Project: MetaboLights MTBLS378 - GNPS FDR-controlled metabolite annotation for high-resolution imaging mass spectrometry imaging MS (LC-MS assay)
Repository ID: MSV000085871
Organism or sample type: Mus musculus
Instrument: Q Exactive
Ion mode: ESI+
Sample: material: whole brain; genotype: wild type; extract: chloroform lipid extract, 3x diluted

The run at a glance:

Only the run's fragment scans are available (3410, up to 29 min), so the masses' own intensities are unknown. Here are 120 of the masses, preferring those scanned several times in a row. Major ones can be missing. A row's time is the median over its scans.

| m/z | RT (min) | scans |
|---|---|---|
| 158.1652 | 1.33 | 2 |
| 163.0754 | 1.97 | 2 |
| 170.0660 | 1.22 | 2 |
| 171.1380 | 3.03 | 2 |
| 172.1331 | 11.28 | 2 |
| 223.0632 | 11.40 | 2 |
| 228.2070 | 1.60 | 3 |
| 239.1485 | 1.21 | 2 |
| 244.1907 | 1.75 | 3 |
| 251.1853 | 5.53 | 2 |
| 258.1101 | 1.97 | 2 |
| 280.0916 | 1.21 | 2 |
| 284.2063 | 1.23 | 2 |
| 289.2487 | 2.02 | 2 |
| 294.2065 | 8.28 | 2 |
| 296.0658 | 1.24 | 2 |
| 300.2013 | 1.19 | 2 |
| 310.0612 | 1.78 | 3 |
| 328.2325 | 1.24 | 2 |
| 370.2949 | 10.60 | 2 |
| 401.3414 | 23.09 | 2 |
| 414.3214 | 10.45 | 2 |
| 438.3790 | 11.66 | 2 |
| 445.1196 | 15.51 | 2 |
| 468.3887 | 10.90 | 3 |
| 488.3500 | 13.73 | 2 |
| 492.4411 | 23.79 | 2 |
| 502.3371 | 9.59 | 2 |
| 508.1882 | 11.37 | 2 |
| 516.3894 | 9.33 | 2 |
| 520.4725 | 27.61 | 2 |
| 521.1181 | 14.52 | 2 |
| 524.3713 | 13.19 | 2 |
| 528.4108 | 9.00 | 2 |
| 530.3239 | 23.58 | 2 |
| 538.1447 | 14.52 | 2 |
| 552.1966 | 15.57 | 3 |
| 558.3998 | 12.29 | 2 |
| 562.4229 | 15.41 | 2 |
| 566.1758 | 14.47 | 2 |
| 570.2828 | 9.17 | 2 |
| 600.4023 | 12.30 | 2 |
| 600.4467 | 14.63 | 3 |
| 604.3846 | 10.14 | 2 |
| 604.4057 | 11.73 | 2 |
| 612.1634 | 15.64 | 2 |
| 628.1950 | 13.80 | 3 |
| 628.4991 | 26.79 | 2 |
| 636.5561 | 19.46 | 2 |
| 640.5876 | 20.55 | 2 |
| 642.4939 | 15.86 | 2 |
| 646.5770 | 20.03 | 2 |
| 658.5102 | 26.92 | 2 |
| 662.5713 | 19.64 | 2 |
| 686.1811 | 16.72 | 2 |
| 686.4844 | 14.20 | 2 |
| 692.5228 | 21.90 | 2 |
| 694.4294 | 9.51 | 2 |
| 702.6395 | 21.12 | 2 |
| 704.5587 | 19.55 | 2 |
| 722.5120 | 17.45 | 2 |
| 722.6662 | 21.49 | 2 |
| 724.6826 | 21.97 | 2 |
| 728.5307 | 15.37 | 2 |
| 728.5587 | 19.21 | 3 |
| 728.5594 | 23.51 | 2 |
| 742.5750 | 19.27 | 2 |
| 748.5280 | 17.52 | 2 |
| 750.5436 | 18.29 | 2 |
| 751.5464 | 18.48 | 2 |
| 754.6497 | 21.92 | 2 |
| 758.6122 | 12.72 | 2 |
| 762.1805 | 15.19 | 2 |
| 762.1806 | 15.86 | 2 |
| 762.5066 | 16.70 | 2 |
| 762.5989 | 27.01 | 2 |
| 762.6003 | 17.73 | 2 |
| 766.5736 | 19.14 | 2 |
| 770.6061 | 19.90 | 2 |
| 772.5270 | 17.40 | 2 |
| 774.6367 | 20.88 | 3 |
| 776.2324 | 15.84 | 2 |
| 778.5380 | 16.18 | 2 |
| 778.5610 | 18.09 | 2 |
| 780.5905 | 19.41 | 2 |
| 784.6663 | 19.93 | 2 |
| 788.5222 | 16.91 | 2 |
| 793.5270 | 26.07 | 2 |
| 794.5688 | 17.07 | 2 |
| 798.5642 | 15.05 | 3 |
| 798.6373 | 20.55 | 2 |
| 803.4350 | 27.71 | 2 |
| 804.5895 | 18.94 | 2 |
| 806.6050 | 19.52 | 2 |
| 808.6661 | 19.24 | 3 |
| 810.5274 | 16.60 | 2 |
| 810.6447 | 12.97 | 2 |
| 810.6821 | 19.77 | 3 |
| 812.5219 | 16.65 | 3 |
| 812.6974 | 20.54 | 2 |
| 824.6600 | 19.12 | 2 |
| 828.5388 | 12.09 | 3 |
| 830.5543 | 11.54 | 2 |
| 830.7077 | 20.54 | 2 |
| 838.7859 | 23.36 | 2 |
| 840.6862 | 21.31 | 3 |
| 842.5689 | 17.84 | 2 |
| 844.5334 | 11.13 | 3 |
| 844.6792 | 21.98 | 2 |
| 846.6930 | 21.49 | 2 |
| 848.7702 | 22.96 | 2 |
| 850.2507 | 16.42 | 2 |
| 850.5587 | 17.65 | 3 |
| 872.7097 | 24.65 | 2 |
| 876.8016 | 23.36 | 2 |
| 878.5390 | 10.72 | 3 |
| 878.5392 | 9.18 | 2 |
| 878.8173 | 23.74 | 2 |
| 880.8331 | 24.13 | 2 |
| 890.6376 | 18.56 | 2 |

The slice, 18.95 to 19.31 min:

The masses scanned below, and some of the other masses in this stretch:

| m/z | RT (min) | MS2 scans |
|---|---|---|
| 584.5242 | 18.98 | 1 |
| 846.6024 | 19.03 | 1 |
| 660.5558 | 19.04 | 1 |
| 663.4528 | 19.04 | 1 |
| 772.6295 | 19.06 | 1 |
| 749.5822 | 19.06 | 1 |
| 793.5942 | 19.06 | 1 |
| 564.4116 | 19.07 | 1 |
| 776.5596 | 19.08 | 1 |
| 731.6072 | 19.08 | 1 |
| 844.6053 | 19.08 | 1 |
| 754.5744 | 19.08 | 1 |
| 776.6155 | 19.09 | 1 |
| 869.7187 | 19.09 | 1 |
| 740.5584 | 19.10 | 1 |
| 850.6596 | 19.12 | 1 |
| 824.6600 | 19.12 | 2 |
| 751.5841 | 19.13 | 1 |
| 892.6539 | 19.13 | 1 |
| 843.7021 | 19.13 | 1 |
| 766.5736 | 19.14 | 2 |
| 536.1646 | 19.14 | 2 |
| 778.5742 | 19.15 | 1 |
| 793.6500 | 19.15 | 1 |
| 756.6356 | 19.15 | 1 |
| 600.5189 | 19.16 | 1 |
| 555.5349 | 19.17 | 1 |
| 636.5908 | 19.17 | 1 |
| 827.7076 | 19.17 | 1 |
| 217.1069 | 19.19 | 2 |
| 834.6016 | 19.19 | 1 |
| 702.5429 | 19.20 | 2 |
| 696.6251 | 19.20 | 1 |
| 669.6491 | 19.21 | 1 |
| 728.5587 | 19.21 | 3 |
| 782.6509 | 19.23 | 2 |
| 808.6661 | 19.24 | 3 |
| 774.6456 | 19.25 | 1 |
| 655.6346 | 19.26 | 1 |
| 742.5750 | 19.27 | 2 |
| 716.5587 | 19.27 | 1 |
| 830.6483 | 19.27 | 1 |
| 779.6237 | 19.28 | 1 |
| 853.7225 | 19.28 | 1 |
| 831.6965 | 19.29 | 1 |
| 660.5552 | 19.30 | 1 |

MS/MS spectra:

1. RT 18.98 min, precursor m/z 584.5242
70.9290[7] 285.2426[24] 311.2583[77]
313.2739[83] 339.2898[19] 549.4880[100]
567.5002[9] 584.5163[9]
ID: diacylglycerol; DG 16:0_16:1; C35H66O5; [M+NH4]+. Double-bond positions are not determined.
Peak formulas, by exact mass:
m/z 285.2426 C17H33O3+
m/z 311.2583 C19H35O3+
m/z 313.2739 C19H37O3+
m/z 339.2898 C21H39O3+
m/z 549.4880 C35H65O4+ loss of H2O + NH3
m/z 567.5002 C35H67O5+ loss of NH3

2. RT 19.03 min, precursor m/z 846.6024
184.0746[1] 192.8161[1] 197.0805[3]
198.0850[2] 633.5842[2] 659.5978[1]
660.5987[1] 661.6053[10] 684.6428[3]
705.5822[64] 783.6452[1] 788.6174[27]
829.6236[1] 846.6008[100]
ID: Fragments are those of a phosphatidylethanolamine. Mass fits PE 44:7, C49H84NO8P, as [M+H]+.
Peak formulas, by exact mass:
m/z 197.0805 C10H13O4+
m/z 705.5822 C47H77O4+ loss of C2H8NO4P
m/z 846.6008 precursor

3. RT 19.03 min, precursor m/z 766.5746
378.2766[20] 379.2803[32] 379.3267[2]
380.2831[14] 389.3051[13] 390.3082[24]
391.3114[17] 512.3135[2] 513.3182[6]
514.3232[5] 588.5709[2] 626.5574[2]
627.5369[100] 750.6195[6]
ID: Ion formula probably C44H81NO7P+. (p = 0.70).
Peak formulas, by exact mass:
m/z 389.3051 C25H41O3+
m/z 627.5369 C41H71O4+ loss of C3H10NO3P

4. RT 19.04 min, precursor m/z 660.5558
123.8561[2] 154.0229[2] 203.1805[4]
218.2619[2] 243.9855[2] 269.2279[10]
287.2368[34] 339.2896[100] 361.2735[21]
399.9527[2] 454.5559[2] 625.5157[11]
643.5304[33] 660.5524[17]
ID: Lipid: DG 18:1_20:4 (C41H70O5, [M+NH4]+).
Peak formulas, by exact mass:
m/z 203.1805 C15H23+
m/z 269.2279 C20H29+
m/z 287.2368 C20H31O+
m/z 339.2896 C21H39O3+
m/z 361.2735 C23H37O3+
m/z 625.5157 C41H69O4+ loss of H2O + NH3
m/z 643.5304 C41H71O5+ loss of NH3
m/z 660.5524 precursor

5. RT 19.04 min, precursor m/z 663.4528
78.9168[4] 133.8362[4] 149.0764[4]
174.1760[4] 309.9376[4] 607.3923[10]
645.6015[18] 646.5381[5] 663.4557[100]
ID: Composition C42H64O4P+; not identified further. A better scan would help confirm this.

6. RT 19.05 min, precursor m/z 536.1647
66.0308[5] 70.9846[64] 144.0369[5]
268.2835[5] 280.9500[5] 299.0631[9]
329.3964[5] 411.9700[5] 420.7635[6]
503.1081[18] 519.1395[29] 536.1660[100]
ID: Reads as siloxane background ion. A better scan would help confirm this. (p = 0.93)

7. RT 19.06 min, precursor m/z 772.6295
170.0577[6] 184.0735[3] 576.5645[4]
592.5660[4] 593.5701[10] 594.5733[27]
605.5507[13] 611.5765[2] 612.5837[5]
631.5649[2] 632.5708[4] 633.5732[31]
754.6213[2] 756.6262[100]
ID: Ion formula probably C44H86NO9+. Much of the strong signal is not assigned to this ion.

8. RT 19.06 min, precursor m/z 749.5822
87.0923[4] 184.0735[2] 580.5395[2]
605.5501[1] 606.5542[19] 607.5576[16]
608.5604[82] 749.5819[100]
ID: Neutral losses: C2H8NO4P to 608.5604. Low-mass fragments fit 87.0923 C4H11N2+. Ranked ion formulas (unconfirmed): C40H82N2O8P+ 0.27.

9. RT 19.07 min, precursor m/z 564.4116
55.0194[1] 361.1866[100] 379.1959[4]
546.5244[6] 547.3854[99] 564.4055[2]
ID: Ion formula probably C30H62NO4S2+. This ion alone may not settle the call.

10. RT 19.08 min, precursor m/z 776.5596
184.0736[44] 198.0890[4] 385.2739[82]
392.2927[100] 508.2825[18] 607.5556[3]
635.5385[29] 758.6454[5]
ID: Composition C45H79NO7P+; not identified further. (p = 1.00). Class: Glycerophospholipids.
Peak formulas, by exact mass:
m/z 184.0736 C5H15NO4P+
m/z 508.2825 C27H43NO6P+

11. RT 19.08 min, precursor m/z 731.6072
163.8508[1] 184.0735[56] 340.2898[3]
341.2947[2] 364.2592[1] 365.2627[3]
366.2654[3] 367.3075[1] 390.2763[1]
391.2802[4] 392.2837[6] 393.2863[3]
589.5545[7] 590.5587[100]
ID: Level 3: SM 36:1;O2 | C41H83N2O6P | [M+H]+. Only the total of carbons and double bonds is known.
Peak formulas, by exact mass:
m/z 184.0735 C5H15NO4P+

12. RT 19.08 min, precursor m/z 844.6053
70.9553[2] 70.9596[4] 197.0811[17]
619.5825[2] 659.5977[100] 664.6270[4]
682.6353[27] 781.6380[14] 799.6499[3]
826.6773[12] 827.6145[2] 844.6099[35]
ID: PS 40:2, C46H86NO10P, [M+H]+; phosphatidylserine by its class-specific fragments.
Peak formulas, by exact mass:
m/z 197.0811 C10H13O4+
m/z 659.5977 C43H79O4+ loss of C3H8NO6P
m/z 682.6353 C42H84NO5+ loss of C4H3O5P
m/z 844.6099 precursor

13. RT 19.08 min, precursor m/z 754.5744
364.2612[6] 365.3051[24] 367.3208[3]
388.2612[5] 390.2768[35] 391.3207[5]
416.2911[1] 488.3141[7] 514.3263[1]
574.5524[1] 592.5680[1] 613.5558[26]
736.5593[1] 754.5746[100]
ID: A weak lead: PE O-38:4, C43H80NO7P, [M+H]+. (p = 0.50).
Peak formulas, by exact mass:
m/z 365.3051 C23H41O3+
m/z 367.3208 C23H43O3+
m/z 391.3207 C25H43O3+
m/z 488.3141 C25H47NO6P+
m/z 613.5558 C41H73O3+ loss of C2H8NO4P
m/z 754.5746 precursor

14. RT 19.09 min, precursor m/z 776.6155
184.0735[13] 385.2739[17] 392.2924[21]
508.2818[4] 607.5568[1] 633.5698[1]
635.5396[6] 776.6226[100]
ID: phosphatidylcholine; PC 35:0; C43H86NO8P; [M+H]+.
Peak formulas, by exact mass:
m/z 184.0735 C5H15NO4P+
m/z 635.5396 C36H76O6P+ loss of C7H11NO2
m/z 776.6226 precursor

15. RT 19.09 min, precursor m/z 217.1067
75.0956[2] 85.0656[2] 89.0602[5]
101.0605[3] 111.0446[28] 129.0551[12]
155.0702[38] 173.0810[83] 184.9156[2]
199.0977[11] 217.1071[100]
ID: [M+H]+ of C10H16O5; best candidate, uncertain: Lactone G (AA-DEG), O=C1CCCCC(=O)OCCOCCO1. A better scan would help confirm this. (p = 0.58).
Peak formulas, by exact mass:
m/z 89.0602 C4H9O2+ loss of C6H8O3
m/z 111.0446 C6H7O2+ loss of C4H10O3
m/z 129.0551 C6H9O3+ loss of C4H8O2
m/z 155.0702 C8H11O3+ loss of C2H6O2
m/z 173.0810 C8H13O4+ loss of C2H4O
m/z 199.0977 C10H15O4+ loss of H2O
m/z 217.1071 precursor
Structure candidates for C10H16O5 [M+H]+, most likely first:
Lactone G (AA-DEG), O=C1CCCCC(=O)OCCOCCO1: 58%
something else: 42%

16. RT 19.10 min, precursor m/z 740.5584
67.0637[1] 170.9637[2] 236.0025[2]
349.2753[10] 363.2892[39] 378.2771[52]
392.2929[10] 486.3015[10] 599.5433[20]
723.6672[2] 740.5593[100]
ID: Ion formula probably C42H79NO7P+.
Peak formulas, by exact mass:
m/z 349.2753 C22H37O3+
m/z 363.2892 C23H39O3+
m/z 486.3015 C25H45NO6P+
m/z 599.5433 C40H71O3+ loss of C2H8NO4P
m/z 740.5593 precursor

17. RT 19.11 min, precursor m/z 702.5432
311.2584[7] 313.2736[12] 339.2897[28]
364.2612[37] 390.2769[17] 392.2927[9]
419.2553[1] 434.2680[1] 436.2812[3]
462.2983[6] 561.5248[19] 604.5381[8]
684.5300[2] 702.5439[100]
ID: Ion C39H77NO7P+, likely [M+H]+ of C39H76NO7P; structure open. (p = 0.98). Class: Glycerophospholipids.
Peak formulas, by exact mass:
m/z 311.2584 C19H35O3+
m/z 313.2736 C19H37O3+
m/z 339.2897 C21H39O3+
m/z 390.2769 C20H41NO4P+
m/z 392.2927 C20H43NO4P+
m/z 436.2812 C21H43NO6P+
m/z 462.2983 C23H45NO6P+
m/z 561.5248 C37H69O3+ loss of C2H8NO4P
m/z 684.5300 C39H75NO6P+ loss of H2O
m/z 702.5439 precursor

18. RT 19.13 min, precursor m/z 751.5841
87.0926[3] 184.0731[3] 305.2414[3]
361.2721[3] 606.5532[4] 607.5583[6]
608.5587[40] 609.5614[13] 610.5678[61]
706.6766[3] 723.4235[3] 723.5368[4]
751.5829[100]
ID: Neutral losses: C2H8NO4P to 610.5678. Low-mass fragments fit 87.0926 C4H11N2+.

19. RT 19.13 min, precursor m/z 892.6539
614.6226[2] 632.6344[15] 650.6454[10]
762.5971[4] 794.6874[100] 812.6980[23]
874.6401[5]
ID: Ion C48H94NO11S+, likely [M+H]+ of C48H93NO11S; structure open. (p = 0.97). Class: Sphingolipids.
Peak formulas, by exact mass:
m/z 632.6344 C42H82NO2+
m/z 650.6454 C42H84NO3+
m/z 762.5971 C42H84NO8S+ loss of C6H10O3
m/z 794.6874 C48H92NO7+ loss of H2O4S
m/z 812.6980 C48H94NO8+ loss of SO3
m/z 874.6401 C48H92NO10S+ loss of H2O

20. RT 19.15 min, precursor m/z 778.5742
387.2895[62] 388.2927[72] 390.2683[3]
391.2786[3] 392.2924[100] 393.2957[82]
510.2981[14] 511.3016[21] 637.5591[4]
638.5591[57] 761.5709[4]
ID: Ion formula probably C45H81NO7P+. (p = 0.82). Class: Glycerophospholipids.
Peak formulas, by exact mass:
m/z 387.2895 C25H39O3+
m/z 510.2981 C27H45NO6P+
m/z 638.5591 C39H77NO3P+ loss of C6H4O4

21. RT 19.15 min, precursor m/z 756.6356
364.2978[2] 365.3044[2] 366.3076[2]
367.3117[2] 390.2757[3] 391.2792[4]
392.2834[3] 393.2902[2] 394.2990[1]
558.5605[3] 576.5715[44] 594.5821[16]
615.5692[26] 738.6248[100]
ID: Ion C44H86NO8+, likely [M+H]+ of C44H85NO8; structure open. (p = 0.96). Class: Sphingolipids.
Peak formulas, by exact mass:
m/z 576.5715 C38H74NO2+ loss of C6H12O6
m/z 594.5821 C38H76NO3+ loss of C6H10O5
m/z 615.5692 C41H75O3+
m/z 738.6248 C44H84NO7+ loss of H2O

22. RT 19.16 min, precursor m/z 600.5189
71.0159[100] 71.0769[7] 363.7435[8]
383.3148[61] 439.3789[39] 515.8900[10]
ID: Level 3: TG 32:0 | C35H66O6 | [M+NH4]+. Sum composition; the individual chains are not resolved.
Peak formulas, by exact mass:
m/z 383.3148 C23H43O4+
m/z 439.3789 C27H51O4+ loss of C8H19NO2

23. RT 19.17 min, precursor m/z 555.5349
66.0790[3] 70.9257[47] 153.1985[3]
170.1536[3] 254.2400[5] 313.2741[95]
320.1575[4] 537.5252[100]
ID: Ion formula probably C35H71O4+. (p = 0.86).
Peak formulas, by exact mass:
m/z 313.2741 C19H37O3+
m/z 537.5252 C35H69O3+ loss of H2O

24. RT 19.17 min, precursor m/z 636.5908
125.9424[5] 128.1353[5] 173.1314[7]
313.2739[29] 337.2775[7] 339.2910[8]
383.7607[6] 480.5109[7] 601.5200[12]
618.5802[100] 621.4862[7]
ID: Ion formula probably C40H78NO4+. (p = 0.63).
Peak formulas, by exact mass:
m/z 173.1314 C13H17+
m/z 313.2739 C19H37O3+
m/z 339.2910 C21H39O3+
m/z 480.5109 C32H66NO+ loss of C8H12O3
m/z 618.5802 C40H76NO3+ loss of H2O

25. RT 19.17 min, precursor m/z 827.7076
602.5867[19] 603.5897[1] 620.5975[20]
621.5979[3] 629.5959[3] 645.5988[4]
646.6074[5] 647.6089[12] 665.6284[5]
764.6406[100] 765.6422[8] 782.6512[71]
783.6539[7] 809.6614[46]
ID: Ion C48H95N2O8+, likely [M+NH4]+ of C48H91NO8; structure open. A better scan would help confirm this. (p = 0.79).
Peak formulas, by exact mass:
m/z 602.5867 C40H76NO2+
m/z 620.5975 C40H78NO3+
m/z 665.6284 C46H81O2+
m/z 764.6406 C46H86NO7+
m/z 782.6512 C46H88NO8+ loss of C2H7N

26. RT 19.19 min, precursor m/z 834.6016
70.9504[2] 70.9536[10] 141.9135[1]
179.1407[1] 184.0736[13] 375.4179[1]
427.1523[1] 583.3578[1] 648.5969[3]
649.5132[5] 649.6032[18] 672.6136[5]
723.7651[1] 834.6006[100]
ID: [M+H]+ of PC 40:6, C48H84NO8P (rule-based lipid annotation).
Peak formulas, by exact mass:
m/z 184.0736 C5H15NO4P+
m/z 648.5969 C41H78NO4+ loss of C7H7O4P
m/z 649.5132 C36H74O7P+ loss of C12H11NO
m/z 834.6006 precursor

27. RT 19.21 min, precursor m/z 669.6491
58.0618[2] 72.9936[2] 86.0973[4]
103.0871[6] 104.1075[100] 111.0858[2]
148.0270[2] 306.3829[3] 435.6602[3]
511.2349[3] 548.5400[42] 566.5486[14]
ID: Low-mass fragments fit 104.1075 C5H14NO+, 103.0871 C4H11N2O+. Ranked ion formulas (unconfirmed): C41H85N2O4+ 0.34.

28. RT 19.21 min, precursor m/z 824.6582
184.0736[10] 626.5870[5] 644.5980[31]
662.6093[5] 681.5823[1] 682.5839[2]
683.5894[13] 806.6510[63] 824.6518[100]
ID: Neutral losses: H2O to 806.6510, C6H12O6 to 644.5980.

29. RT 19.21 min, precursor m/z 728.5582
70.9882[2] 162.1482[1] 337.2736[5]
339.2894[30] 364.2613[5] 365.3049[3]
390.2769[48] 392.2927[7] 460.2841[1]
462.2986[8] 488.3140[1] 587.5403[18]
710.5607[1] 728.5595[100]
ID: Ion C41H79NO7P+, likely [M+H]+ of C41H78NO7P; structure open. (p = 0.97). Class: Glycerophospholipids.
Peak formulas, by exact mass:
m/z 337.2736 C21H37O3+
m/z 339.2894 C21H39O3+
m/z 365.3049 C23H41O3+
m/z 462.2986 C23H45NO6P+
m/z 587.5403 C39H71O3+ loss of C2H8NO4P
m/z 728.5595 precursor

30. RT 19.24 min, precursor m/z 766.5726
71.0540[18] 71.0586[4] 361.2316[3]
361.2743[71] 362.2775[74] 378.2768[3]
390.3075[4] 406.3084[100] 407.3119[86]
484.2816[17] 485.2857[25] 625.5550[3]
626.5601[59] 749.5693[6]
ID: Composition C44H81NO7P+; not identified further. (p = 0.90). Class: Glycerophospholipids.
Peak formulas, by exact mass:
m/z 361.2743 C23H37O3+
m/z 484.2816 C25H43NO6P+
m/z 626.5601 C38H77NO3P+ loss of C6H4O4

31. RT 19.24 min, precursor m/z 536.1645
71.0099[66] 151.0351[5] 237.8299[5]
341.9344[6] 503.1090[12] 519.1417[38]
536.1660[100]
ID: Reads as siloxane background ion. A better scan would help confirm this. (p = 0.93)

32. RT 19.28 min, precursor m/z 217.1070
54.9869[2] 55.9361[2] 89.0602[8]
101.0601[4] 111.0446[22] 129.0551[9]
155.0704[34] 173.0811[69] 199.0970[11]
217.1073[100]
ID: [M+H]+ of C10H16O5; best candidate, uncertain: Lactone G (AA-DEG), O=C1CCCCC(=O)OCCOCCO1. A better scan would help confirm this. (p = 0.58).
Peak formulas, by exact mass:
m/z 89.0602 C4H9O2+ loss of C6H8O3
m/z 101.0601 C5H9O2+ loss of C5H8O3
m/z 111.0446 C6H7O2+ loss of C4H10O3
m/z 129.0551 C6H9O3+ loss of C4H8O2
m/z 155.0704 C8H11O3+ loss of C2H6O2
m/z 173.0811 C8H13O4+ loss of C2H4O
m/z 199.0970 C10H15O4+ loss of H2O
m/z 217.1073 precursor
Structure candidates for C10H16O5 [M+H]+, most likely first:
Lactone G (AA-DEG), O=C1CCCCC(=O)OCCOCCO1: 58%
something else: 42%

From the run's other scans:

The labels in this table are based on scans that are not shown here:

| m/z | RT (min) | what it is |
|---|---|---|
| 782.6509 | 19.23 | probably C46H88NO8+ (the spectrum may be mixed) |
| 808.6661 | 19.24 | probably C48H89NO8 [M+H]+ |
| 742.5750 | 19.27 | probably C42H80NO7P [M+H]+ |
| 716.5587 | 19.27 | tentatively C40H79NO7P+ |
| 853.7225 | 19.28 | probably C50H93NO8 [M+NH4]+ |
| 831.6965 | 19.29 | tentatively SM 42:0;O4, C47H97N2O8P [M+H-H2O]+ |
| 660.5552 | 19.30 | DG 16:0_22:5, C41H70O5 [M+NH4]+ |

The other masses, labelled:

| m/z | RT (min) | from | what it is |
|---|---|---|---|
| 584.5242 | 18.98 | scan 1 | DG 16:0_16:1, C35H66O5 [M+NH4]+ |
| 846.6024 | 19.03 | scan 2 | PE 44:7, C49H84NO8P [M+H]+ |
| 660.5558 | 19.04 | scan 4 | DG 18:1_20:4, C41H70O5 [M+NH4]+ |
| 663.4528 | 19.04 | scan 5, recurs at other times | probably C42H64O4P+ (perhaps background, or a peak's tail) |
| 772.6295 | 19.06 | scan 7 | tentatively C44H86NO9+ (the spectrum may be mixed) |
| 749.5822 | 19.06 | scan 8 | no label |
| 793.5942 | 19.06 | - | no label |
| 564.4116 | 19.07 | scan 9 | tentatively C30H62NO4S2+ |
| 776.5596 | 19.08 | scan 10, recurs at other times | C45H79NO7P+ (perhaps background, or a peak's tail) |
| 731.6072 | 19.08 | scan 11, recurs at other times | SM 36:1;O2, C41H83N2O6P [M+H]+ (perhaps background, or a peak's tail) |
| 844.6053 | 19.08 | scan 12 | PS 40:2, C46H86NO10P [M+H]+ |
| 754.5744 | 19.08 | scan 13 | tentatively PE O-38:4, C43H80NO7P [M+H]+ |
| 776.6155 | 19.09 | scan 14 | PC 35:0, C43H86NO8P [M+H]+ |
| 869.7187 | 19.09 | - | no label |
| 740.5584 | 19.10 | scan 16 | tentatively C42H79NO7P+ |
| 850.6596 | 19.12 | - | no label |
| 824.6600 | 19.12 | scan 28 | no label |
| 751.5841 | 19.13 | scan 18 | no label |
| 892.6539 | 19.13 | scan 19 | probably C48H93NO11S [M+H]+ |
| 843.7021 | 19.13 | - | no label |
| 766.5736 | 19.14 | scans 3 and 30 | tentatively C44H81NO7P+ |
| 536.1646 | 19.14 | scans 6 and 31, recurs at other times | probably a siloxane background ion (perhaps background, or a peak's tail) |
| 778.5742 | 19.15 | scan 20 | tentatively C45H81NO7P+ |
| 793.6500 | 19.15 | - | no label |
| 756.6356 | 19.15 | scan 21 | probably C44H85NO8 [M+H]+ |
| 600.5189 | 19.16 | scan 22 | TG 32:0, C35H66O6 [M+NH4]+ |
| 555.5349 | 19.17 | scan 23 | tentatively C35H71O4+ |
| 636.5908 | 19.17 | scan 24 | tentatively C40H78NO4+ |
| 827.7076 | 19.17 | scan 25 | probably C48H91NO8 [M+NH4]+ |
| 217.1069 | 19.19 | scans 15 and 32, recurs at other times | tentatively Lactone G (AA-DEG), C10H16O5 [M+H]+, usually a lab contaminant (perhaps background, or a peak's tail) |
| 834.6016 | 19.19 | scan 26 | PC 40:6, C48H84NO8P [M+H]+ |
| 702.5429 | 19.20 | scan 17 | probably C39H76NO7P [M+H]+ |
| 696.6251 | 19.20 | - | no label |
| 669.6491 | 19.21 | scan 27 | no label |
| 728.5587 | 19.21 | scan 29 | probably C41H78NO7P [M+H]+ |
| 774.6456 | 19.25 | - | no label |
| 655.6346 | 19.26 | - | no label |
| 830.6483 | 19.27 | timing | probably [M+Na]+ of the molecule that gives 808.6661 (C48H89NO8) |
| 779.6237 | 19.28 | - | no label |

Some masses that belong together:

- At 19.24 min, 2 masses probably come from one molecule, C48H89NO8: 808.6661 [M+H]+ and 830.6483 [M+Na]+.